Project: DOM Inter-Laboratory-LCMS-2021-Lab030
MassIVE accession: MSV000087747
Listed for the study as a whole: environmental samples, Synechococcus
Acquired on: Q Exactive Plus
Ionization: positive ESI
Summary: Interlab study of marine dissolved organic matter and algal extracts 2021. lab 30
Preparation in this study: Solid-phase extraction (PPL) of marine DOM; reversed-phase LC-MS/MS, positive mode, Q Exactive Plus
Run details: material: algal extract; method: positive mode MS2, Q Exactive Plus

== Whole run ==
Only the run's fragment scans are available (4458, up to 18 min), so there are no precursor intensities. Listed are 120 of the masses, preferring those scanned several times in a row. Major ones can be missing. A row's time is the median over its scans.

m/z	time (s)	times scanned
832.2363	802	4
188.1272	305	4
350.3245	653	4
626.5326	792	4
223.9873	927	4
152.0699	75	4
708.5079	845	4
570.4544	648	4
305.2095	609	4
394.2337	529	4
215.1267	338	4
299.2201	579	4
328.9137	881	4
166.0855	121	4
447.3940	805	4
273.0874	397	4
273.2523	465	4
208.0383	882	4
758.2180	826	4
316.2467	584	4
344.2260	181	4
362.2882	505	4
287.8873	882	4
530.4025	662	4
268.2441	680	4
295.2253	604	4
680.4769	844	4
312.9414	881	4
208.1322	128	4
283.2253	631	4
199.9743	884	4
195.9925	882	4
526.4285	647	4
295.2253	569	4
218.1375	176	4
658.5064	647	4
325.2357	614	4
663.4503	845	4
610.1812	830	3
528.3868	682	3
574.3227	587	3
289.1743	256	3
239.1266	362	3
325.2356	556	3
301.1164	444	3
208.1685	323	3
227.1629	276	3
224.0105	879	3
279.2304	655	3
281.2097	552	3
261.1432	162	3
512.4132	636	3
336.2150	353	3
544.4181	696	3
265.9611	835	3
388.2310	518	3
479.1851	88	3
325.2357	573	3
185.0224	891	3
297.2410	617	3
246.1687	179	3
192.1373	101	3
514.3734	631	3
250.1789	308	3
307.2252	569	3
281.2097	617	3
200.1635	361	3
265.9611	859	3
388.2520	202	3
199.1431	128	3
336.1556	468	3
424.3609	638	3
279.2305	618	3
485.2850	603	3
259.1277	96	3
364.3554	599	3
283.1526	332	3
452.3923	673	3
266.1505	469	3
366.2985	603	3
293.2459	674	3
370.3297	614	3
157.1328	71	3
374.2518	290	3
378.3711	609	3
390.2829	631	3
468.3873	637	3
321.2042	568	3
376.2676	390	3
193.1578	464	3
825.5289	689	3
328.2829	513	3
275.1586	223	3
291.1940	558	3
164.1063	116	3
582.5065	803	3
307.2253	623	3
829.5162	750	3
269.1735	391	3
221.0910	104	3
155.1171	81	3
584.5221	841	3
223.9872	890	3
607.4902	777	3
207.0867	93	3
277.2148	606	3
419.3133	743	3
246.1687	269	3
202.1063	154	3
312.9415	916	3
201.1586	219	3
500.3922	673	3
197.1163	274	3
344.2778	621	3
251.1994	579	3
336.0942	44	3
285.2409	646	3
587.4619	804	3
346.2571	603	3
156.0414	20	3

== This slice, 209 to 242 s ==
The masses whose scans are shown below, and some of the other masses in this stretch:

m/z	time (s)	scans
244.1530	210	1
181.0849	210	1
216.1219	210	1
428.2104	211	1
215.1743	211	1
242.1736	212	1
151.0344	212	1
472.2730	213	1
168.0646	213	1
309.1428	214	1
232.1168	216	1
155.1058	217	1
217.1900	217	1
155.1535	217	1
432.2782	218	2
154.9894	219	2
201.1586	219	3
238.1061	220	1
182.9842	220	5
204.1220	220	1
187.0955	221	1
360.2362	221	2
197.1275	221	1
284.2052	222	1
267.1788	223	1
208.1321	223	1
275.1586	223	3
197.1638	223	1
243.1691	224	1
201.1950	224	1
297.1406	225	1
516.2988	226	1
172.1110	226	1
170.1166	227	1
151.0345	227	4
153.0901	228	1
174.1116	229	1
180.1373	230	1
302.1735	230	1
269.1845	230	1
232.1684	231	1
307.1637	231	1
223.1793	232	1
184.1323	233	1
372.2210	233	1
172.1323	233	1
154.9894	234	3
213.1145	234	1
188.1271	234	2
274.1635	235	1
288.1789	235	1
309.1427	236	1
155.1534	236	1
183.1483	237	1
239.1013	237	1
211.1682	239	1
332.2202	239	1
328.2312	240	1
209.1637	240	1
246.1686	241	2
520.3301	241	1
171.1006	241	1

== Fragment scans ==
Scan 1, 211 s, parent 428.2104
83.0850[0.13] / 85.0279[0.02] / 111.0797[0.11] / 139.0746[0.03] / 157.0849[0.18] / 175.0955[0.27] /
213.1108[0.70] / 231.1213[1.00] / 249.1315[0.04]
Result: Ion C17H34NO11+, likely [M+NH4]+ of C17H30O11; structure open. Confidence 0.99. Class: Saccharolipids.
Peaks:
249.1315 C11H21O6+
231.1213 C11H19O5+
213.1108 C11H17O4+
175.0955 C8H15O4+
157.0849 C8H13O3+
111.0797 C7H11O+
83.0850 C6H11+

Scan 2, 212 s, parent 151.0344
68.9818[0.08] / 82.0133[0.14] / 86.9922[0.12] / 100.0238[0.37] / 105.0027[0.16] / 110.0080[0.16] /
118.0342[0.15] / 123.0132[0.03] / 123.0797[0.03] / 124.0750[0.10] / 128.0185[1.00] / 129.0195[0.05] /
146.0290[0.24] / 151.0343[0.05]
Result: Likely magnesium adduct ion: MgC5H7N2O2+. Confidence 0.79.

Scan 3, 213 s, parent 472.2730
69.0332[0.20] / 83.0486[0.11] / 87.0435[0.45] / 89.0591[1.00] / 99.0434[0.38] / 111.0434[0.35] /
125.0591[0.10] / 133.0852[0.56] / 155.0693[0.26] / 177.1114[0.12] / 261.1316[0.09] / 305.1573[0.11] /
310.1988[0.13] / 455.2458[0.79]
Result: Ion C20H42NO11+, likely [M+NH4]+ of C20H38O11; structure open. Confidence 0.96.
Peaks:
455.2458 C20H39O11+
310.1988 C17H28NO4+
177.1114 C8H17O4+
155.0693 C8H11O3+
133.0852 C6H13O3+
125.0591 C7H9O2+
111.0434 C6H7O2+
99.0434 C5H7O2+
89.0591 C4H9O2+
87.0435 C4H7O2+
83.0486 C5H7O+
69.0332 C4H5O+
Possible structures for C20H38O11 [M+NH4]+ (probability):
OCCOCCOCCOCCOC1COC2C(OCCOCCOCCO)COC12 (in silico): 0.12
OCCOCCOCCOCCOC=COC=COCCOCCOCCOCCO (in silico): 0.03
something else: 0.85

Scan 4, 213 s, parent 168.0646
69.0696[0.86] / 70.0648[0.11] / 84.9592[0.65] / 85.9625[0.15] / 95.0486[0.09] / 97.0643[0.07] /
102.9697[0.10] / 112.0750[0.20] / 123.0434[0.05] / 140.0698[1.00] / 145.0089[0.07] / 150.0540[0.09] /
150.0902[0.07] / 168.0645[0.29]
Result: Ion formula C8H10NO3+; adduct and structure open. Confidence 0.99.
Peaks:
168.0645 C8H10NO3+ (precursor)
150.0540 C8H8NO2+
140.0698 C7H10NO2+
123.0434 C7H7O2+
112.0750 C6H10NO+
97.0643 C6H9O+
95.0486 C6H7O+
70.0648 C4H8N+
69.0696 C5H9+

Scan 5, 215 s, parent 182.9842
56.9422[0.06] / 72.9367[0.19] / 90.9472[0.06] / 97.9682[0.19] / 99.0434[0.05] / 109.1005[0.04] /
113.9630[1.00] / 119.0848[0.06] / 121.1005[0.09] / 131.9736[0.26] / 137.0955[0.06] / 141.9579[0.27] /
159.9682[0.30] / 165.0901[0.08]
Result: Likely iron adduct ion: FeC5H7N2O2+. Confidence 0.93.

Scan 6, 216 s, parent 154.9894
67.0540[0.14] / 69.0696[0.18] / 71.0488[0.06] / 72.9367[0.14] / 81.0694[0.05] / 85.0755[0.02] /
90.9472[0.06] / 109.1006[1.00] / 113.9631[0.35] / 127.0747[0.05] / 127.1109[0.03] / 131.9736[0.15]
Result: Likely iron adduct ion: FeC4H7N2O+. A better scan would help confirm this. Confidence 0.87.

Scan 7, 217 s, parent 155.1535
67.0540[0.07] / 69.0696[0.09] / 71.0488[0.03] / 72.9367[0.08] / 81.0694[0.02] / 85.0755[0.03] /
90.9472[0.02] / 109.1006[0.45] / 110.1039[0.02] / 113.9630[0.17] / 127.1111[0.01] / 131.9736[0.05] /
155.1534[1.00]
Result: Ion formula C9H19N2+; adduct and structure open. Confidence 0.95.
Peaks:
155.1534 C9H19N2+ (precursor)
109.1006 C8H13+
85.0755 C4H9N2+
81.0694 C6H9+
69.0696 C5H9+
67.0540 C5H7+

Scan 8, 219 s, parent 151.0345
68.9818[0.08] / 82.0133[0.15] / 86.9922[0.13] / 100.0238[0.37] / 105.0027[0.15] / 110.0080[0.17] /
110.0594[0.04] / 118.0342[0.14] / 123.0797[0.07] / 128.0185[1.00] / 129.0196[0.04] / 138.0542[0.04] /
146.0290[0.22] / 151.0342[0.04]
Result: Likely magnesium adduct ion: MgC5H7N2O2+. Confidence 0.79.

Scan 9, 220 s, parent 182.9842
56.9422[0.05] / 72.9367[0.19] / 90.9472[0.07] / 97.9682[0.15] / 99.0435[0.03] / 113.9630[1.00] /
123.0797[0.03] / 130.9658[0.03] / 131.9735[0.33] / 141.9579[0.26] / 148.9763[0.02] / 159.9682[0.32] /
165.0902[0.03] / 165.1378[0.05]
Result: Likely inorganic or metal-containing ion. Confidence 0.80.

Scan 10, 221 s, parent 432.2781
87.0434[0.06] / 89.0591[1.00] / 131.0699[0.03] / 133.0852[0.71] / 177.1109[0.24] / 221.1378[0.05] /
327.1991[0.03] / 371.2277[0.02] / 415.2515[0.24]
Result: [M+NH4]+ of C18H38O10, probably Nonaethylene glycol, OCCOCCOCCOCCOCCOCCOCCOCCOCCO. Confidence 0.88. Class: Organooxygen compounds.
Peaks:
415.2515 C18H39O10+
221.1378 C10H21O5+ from *CCOCCOCCOCCOCCO
177.1109 C8H17O4+ from *CCOCCOCCOCCO
133.0852 C6H13O3+ from *CCOCCOCCO
89.0591 C4H9O2+ from *CCOCCO
87.0434 C4H7O2+
Possible structures for C18H38O10 [M+NH4]+ (probability):
Nonaethylene glycol, OCCOCCOCCOCCOCCOCCOCCOCCOCCO: 0.88
something else: 0.12

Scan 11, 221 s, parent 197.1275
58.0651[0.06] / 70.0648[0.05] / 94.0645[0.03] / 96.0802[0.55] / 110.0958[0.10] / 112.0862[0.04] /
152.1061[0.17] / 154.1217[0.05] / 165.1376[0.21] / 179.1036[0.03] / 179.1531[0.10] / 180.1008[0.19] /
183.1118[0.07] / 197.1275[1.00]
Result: Ion formula C10H17N2O2+; adduct and structure open. Confidence 0.97.
Peaks:
197.1275 C10H17N2O2+ (precursor)
183.1118 C9H15N2O2+
180.1008 C10H14NO2+
154.1217 C9H16NO+
152.1061 C9H14NO+
110.0958 C7H12N+
96.0802 C6H10N+
94.0645 C6H8N+
70.0648 C4H8N+
58.0651 C3H8N+

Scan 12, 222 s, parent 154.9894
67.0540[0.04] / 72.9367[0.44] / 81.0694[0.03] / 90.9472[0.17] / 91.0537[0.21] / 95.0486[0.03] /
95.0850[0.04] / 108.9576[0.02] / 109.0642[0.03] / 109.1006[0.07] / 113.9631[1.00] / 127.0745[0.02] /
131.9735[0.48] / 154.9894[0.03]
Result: Likely inorganic or metal-containing ion. Confidence 0.80.

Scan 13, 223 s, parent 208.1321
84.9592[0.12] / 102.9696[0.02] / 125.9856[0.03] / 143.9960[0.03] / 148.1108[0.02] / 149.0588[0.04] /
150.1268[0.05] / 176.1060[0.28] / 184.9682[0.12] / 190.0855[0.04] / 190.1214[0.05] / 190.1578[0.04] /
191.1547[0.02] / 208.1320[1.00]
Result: Ion formula C12H18NO2+; adduct and structure open. Confidence 0.99.
Peaks:
208.1320 C12H18NO2+ (precursor)
190.1214 C12H16NO+
176.1060 C11H14NO+
150.1268 C10H16N+
149.0588 C9H9O2+
148.1108 C10H14N+

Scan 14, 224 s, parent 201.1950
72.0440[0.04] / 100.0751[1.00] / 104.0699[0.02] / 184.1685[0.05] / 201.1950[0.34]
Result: Ion C11H25N2O+, likely [M+H]+ of C11H24N2O; structure open. Confidence 0.98.
Peaks:
201.1950 C11H25N2O+ (precursor)
184.1685 C11H22NO+
100.0751 C5H10NO+
72.0440 C3H6NO+
Possible structures for C11H24N2O [M+H]+ (probability):
CCCCCCNCCCNC(C)=O (in silico): 0.12
CCC(C)C(C)NCCCNC(C)=O (in silico): 0.05
something else: 0.83

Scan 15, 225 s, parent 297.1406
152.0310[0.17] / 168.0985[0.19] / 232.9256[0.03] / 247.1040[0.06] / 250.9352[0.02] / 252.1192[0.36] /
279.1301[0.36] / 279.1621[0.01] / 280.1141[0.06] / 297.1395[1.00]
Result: Ion C12H22N2NaO5+, likely [M+Na]+ of C12H22N2O5; structure open. Confidence 0.99. Class: Carboxylic acids and derivatives.
Peaks:
297.1395 C12H22N2NaO5+ (precursor)
280.1141 C12H19NNaO5+
279.1301 C12H20N2NaO4+
252.1192 C11H19NNaO4+
168.0985 C7H15NNaO2+
152.0310 C5H7NNaO3+
Possible structures for C12H22N2O5 [M+Na]+ (probability):
7-[[(4S)-4-amino-4-carboxybutanoyl]amino]heptanoic acid, NC(CCC(=O)NCCCCCCC(=O)O)C(=O)O: 0.17
COC(=O)CCCCCNC(=O)CCC(N)C(=O)O (in silico): 0.04
something else: 0.79

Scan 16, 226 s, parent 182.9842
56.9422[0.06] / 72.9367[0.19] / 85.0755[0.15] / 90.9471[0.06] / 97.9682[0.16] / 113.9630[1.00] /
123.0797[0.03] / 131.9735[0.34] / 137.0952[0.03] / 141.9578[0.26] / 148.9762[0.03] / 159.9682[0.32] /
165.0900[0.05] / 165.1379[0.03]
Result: Likely inorganic or metal-containing ion. Confidence 0.80.

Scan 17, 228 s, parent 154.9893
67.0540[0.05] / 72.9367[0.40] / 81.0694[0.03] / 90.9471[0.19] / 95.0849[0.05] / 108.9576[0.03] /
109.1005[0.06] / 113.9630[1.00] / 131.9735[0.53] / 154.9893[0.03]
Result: Likely inorganic or metal-containing ion. Confidence 0.80.

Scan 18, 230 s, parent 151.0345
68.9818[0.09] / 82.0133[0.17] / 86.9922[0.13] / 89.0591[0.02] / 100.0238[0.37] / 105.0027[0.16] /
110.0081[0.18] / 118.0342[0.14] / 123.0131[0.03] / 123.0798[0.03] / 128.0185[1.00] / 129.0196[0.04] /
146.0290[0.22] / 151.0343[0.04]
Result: Likely magnesium adduct ion: MgC5H7N2O2+. Confidence 0.79.

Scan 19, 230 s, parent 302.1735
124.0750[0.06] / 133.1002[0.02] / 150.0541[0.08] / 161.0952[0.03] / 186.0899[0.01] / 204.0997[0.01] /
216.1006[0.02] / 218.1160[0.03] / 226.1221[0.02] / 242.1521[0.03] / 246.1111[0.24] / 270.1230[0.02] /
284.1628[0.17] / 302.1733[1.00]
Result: Ion C18H24NO3+, likely [M+H]+ of C18H23NO3; structure open. Confidence 0.96.
Peaks:
302.1733 C18H24NO3+ (precursor)
284.1628 C18H22NO2+
246.1111 C14H16NO3+
242.1521 C16H20NO+
226.1221 C15H16NO+
218.1160 C13H16NO2+
216.1006 C13H14NO2+
186.0899 C12H12NO+
161.0952 C11H13O+
150.0541 C8H8NO2+
133.1002 C10H13+
124.0750 C7H10NO+

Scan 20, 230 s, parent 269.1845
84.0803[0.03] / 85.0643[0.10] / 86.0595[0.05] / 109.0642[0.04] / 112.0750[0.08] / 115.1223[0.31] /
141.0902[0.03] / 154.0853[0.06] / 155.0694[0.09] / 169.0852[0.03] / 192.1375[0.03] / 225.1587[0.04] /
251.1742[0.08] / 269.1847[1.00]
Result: Best ion formula, uncertain: C14H25N2O3+. Another ion of the same compound would help confirm this. Confidence 0.56.
Peaks:
269.1847 C14H25N2O3+ (precursor)
251.1742 C14H23N2O2+
225.1587 C12H21N2O2+
192.1375 C12H18NO+
169.0852 C9H13O3+
155.0694 C8H11O3+
154.0853 C8H12NO2+
141.0902 C8H13O2+
115.1223 C6H15N2+
112.0750 C6H10NO+
109.0642 C7H9O+
86.0595 C4H8NO+
85.0643 C5H9O+
84.0803 C5H10N+

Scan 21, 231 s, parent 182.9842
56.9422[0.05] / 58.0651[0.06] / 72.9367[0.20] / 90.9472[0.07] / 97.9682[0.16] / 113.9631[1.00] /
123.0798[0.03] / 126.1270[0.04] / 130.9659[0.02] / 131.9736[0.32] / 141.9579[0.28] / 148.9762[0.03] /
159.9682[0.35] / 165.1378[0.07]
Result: Likely inorganic or metal-containing ion. Confidence 0.80.

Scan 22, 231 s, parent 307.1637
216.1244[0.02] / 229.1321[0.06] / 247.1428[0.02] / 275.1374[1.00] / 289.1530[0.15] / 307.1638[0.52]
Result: Ion C16H23N2O4+, likely [M+H]+ of C16H22N2O4; structure open. Confidence 0.76.
Peaks:
307.1638 C16H23N2O4+ (precursor)
289.1530 C16H21N2O3+
275.1374 C15H19N2O3+
229.1321 C14H17N2O+

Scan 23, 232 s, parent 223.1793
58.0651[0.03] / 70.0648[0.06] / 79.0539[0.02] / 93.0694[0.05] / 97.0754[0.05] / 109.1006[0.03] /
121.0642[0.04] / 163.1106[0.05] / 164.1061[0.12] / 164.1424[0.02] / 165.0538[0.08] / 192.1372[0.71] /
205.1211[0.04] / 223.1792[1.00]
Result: Ion C13H23N2O+, likely [M+H]+ of C13H22N2O; structure open. Confidence 0.94.
Peaks:
223.1792 C13H23N2O+ (precursor)
192.1372 C12H18NO+
164.1061 C10H14NO+
163.1106 C11H15O+
121.0642 C8H9O+
97.0754 C5H9N2+
93.0694 C7H9+
70.0648 C4H8N+

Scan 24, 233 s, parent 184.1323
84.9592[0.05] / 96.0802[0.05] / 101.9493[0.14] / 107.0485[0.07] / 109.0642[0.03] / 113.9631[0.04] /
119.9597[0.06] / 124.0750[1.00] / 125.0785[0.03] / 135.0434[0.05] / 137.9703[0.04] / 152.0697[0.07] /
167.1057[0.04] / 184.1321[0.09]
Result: Ion formula C10H18NO2+; adduct and structure open. Confidence 0.99.
Peaks:
184.1321 C10H18NO2+ (precursor)
124.0750 C7H10NO+
107.0485 C7H7O+
96.0802 C6H10N+

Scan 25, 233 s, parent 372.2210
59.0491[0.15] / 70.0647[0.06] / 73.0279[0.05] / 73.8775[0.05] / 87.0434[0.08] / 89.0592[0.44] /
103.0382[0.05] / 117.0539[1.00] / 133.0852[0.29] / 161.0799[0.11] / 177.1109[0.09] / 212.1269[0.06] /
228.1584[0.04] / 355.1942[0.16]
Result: Ion formula C15H34NO9+; adduct and structure open. Confidence 1.00. Class: Carboxylic acids and derivatives.
Peaks:
355.1942 C15H31O9+
228.1584 C12H22NO3+
177.1109 C8H17O4+
161.0799 C7H13O4+
133.0852 C6H13O3+
117.0539 C5H9O3+
103.0382 C4H7O3+
89.0592 C4H9O2+
87.0434 C4H7O2+
73.0279 C3H5O2+
59.0491 C3H7O+

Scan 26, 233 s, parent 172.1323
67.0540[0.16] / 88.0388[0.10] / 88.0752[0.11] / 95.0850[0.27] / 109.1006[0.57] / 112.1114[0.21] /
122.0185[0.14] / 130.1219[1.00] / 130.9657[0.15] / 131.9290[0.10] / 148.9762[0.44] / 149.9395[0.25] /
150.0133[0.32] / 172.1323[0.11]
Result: Ion formula C9H18NO2+; adduct and structure open. Confidence 0.92.
Peaks:
172.1323 C9H18NO2+ (precursor)
130.1219 C7H16NO+
112.1114 C7H14N+
109.1006 C8H13+
95.0850 C7H11+
88.0752 C4H10NO+
88.0388 C3H6NO2+
67.0540 C5H7+

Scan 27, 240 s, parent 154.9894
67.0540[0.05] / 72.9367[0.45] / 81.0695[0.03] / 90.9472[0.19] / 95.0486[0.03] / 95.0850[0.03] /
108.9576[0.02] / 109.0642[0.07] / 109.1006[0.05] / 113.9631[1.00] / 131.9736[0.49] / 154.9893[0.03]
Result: Likely inorganic or metal-containing ion. Confidence 0.80.

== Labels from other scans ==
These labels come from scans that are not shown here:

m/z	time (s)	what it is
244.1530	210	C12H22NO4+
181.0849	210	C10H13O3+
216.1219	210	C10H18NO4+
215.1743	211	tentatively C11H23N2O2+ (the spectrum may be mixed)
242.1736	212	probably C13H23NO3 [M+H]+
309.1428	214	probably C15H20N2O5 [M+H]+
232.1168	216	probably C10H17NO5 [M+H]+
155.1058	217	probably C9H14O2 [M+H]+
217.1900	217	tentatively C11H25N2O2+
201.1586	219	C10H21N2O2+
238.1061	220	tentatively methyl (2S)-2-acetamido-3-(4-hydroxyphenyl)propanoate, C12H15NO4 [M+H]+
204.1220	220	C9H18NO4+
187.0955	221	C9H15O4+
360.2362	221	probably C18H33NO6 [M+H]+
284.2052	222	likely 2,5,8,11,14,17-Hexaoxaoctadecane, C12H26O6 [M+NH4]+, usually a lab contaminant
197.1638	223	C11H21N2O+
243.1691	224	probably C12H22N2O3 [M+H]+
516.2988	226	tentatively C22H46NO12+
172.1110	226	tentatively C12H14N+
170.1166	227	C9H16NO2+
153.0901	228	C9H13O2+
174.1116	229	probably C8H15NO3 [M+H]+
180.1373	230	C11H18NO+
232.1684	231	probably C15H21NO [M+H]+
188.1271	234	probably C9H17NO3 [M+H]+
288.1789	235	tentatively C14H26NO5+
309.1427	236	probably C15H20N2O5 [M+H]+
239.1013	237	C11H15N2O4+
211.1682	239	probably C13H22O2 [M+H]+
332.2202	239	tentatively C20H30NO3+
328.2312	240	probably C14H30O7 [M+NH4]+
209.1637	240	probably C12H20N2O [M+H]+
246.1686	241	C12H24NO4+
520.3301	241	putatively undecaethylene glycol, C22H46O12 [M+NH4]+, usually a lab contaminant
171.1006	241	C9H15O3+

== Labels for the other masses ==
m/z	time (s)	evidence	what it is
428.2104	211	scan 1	probably C17H30O11 [M+NH4]+
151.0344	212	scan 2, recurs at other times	probably a magnesium adduct ion (perhaps background, or a peak's tail)
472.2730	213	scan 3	probably C20H38O11 [M+NH4]+
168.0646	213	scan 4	C8H10NO3+
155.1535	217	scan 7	C9H19N2+
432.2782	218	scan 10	likely Nonaethylene glycol, C18H38O10 [M+NH4]+, usually a lab contaminant
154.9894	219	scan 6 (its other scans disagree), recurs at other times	probably an iron adduct ion (perhaps background, or a peak's tail)
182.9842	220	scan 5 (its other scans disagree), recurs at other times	probably an iron adduct ion (perhaps background, or a peak's tail)
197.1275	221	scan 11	C10H17N2O2+
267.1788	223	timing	probably [M+H]+ of the molecule that gives 284.2052 (likely 2,5,8,11,14,17-Hexaoxaoctadecane), usually a lab contaminant
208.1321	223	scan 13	C12H18NO2+
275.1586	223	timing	probably [M+H]+ of the molecule that gives 297.1406 (C12H22N2O5)
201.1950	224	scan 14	probably C11H24N2O [M+H]+
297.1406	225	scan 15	probably C12H22N2O5 [M+Na]+
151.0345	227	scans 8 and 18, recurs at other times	probably a magnesium adduct ion (perhaps background, or a peak's tail)
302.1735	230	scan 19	probably C18H23NO3 [M+H]+
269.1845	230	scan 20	tentatively C14H25N2O3+
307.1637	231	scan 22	probably C16H22N2O4 [M+H]+
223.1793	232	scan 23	probably C13H22N2O [M+H]+
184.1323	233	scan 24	C10H18NO2+
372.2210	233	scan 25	C15H34NO9+
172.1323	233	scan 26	C9H18NO2+
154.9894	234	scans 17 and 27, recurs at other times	probably an inorganic or metal-containing ion (perhaps background, or a peak's tail)
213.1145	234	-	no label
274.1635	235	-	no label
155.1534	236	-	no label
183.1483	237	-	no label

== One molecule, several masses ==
- At 222 s, 2 masses probably come from one molecule, likely 2,5,8,11,14,17-Hexaoxaoctadecane (C12H26O6), usually a lab contaminant: 284.2052 [M+NH4]+ and 267.1788 [M+H]+.
- At 225 s, 2 masses probably come from one molecule, C12H22N2O5: 297.1406 [M+Na]+ and 275.1586 [M+H]+.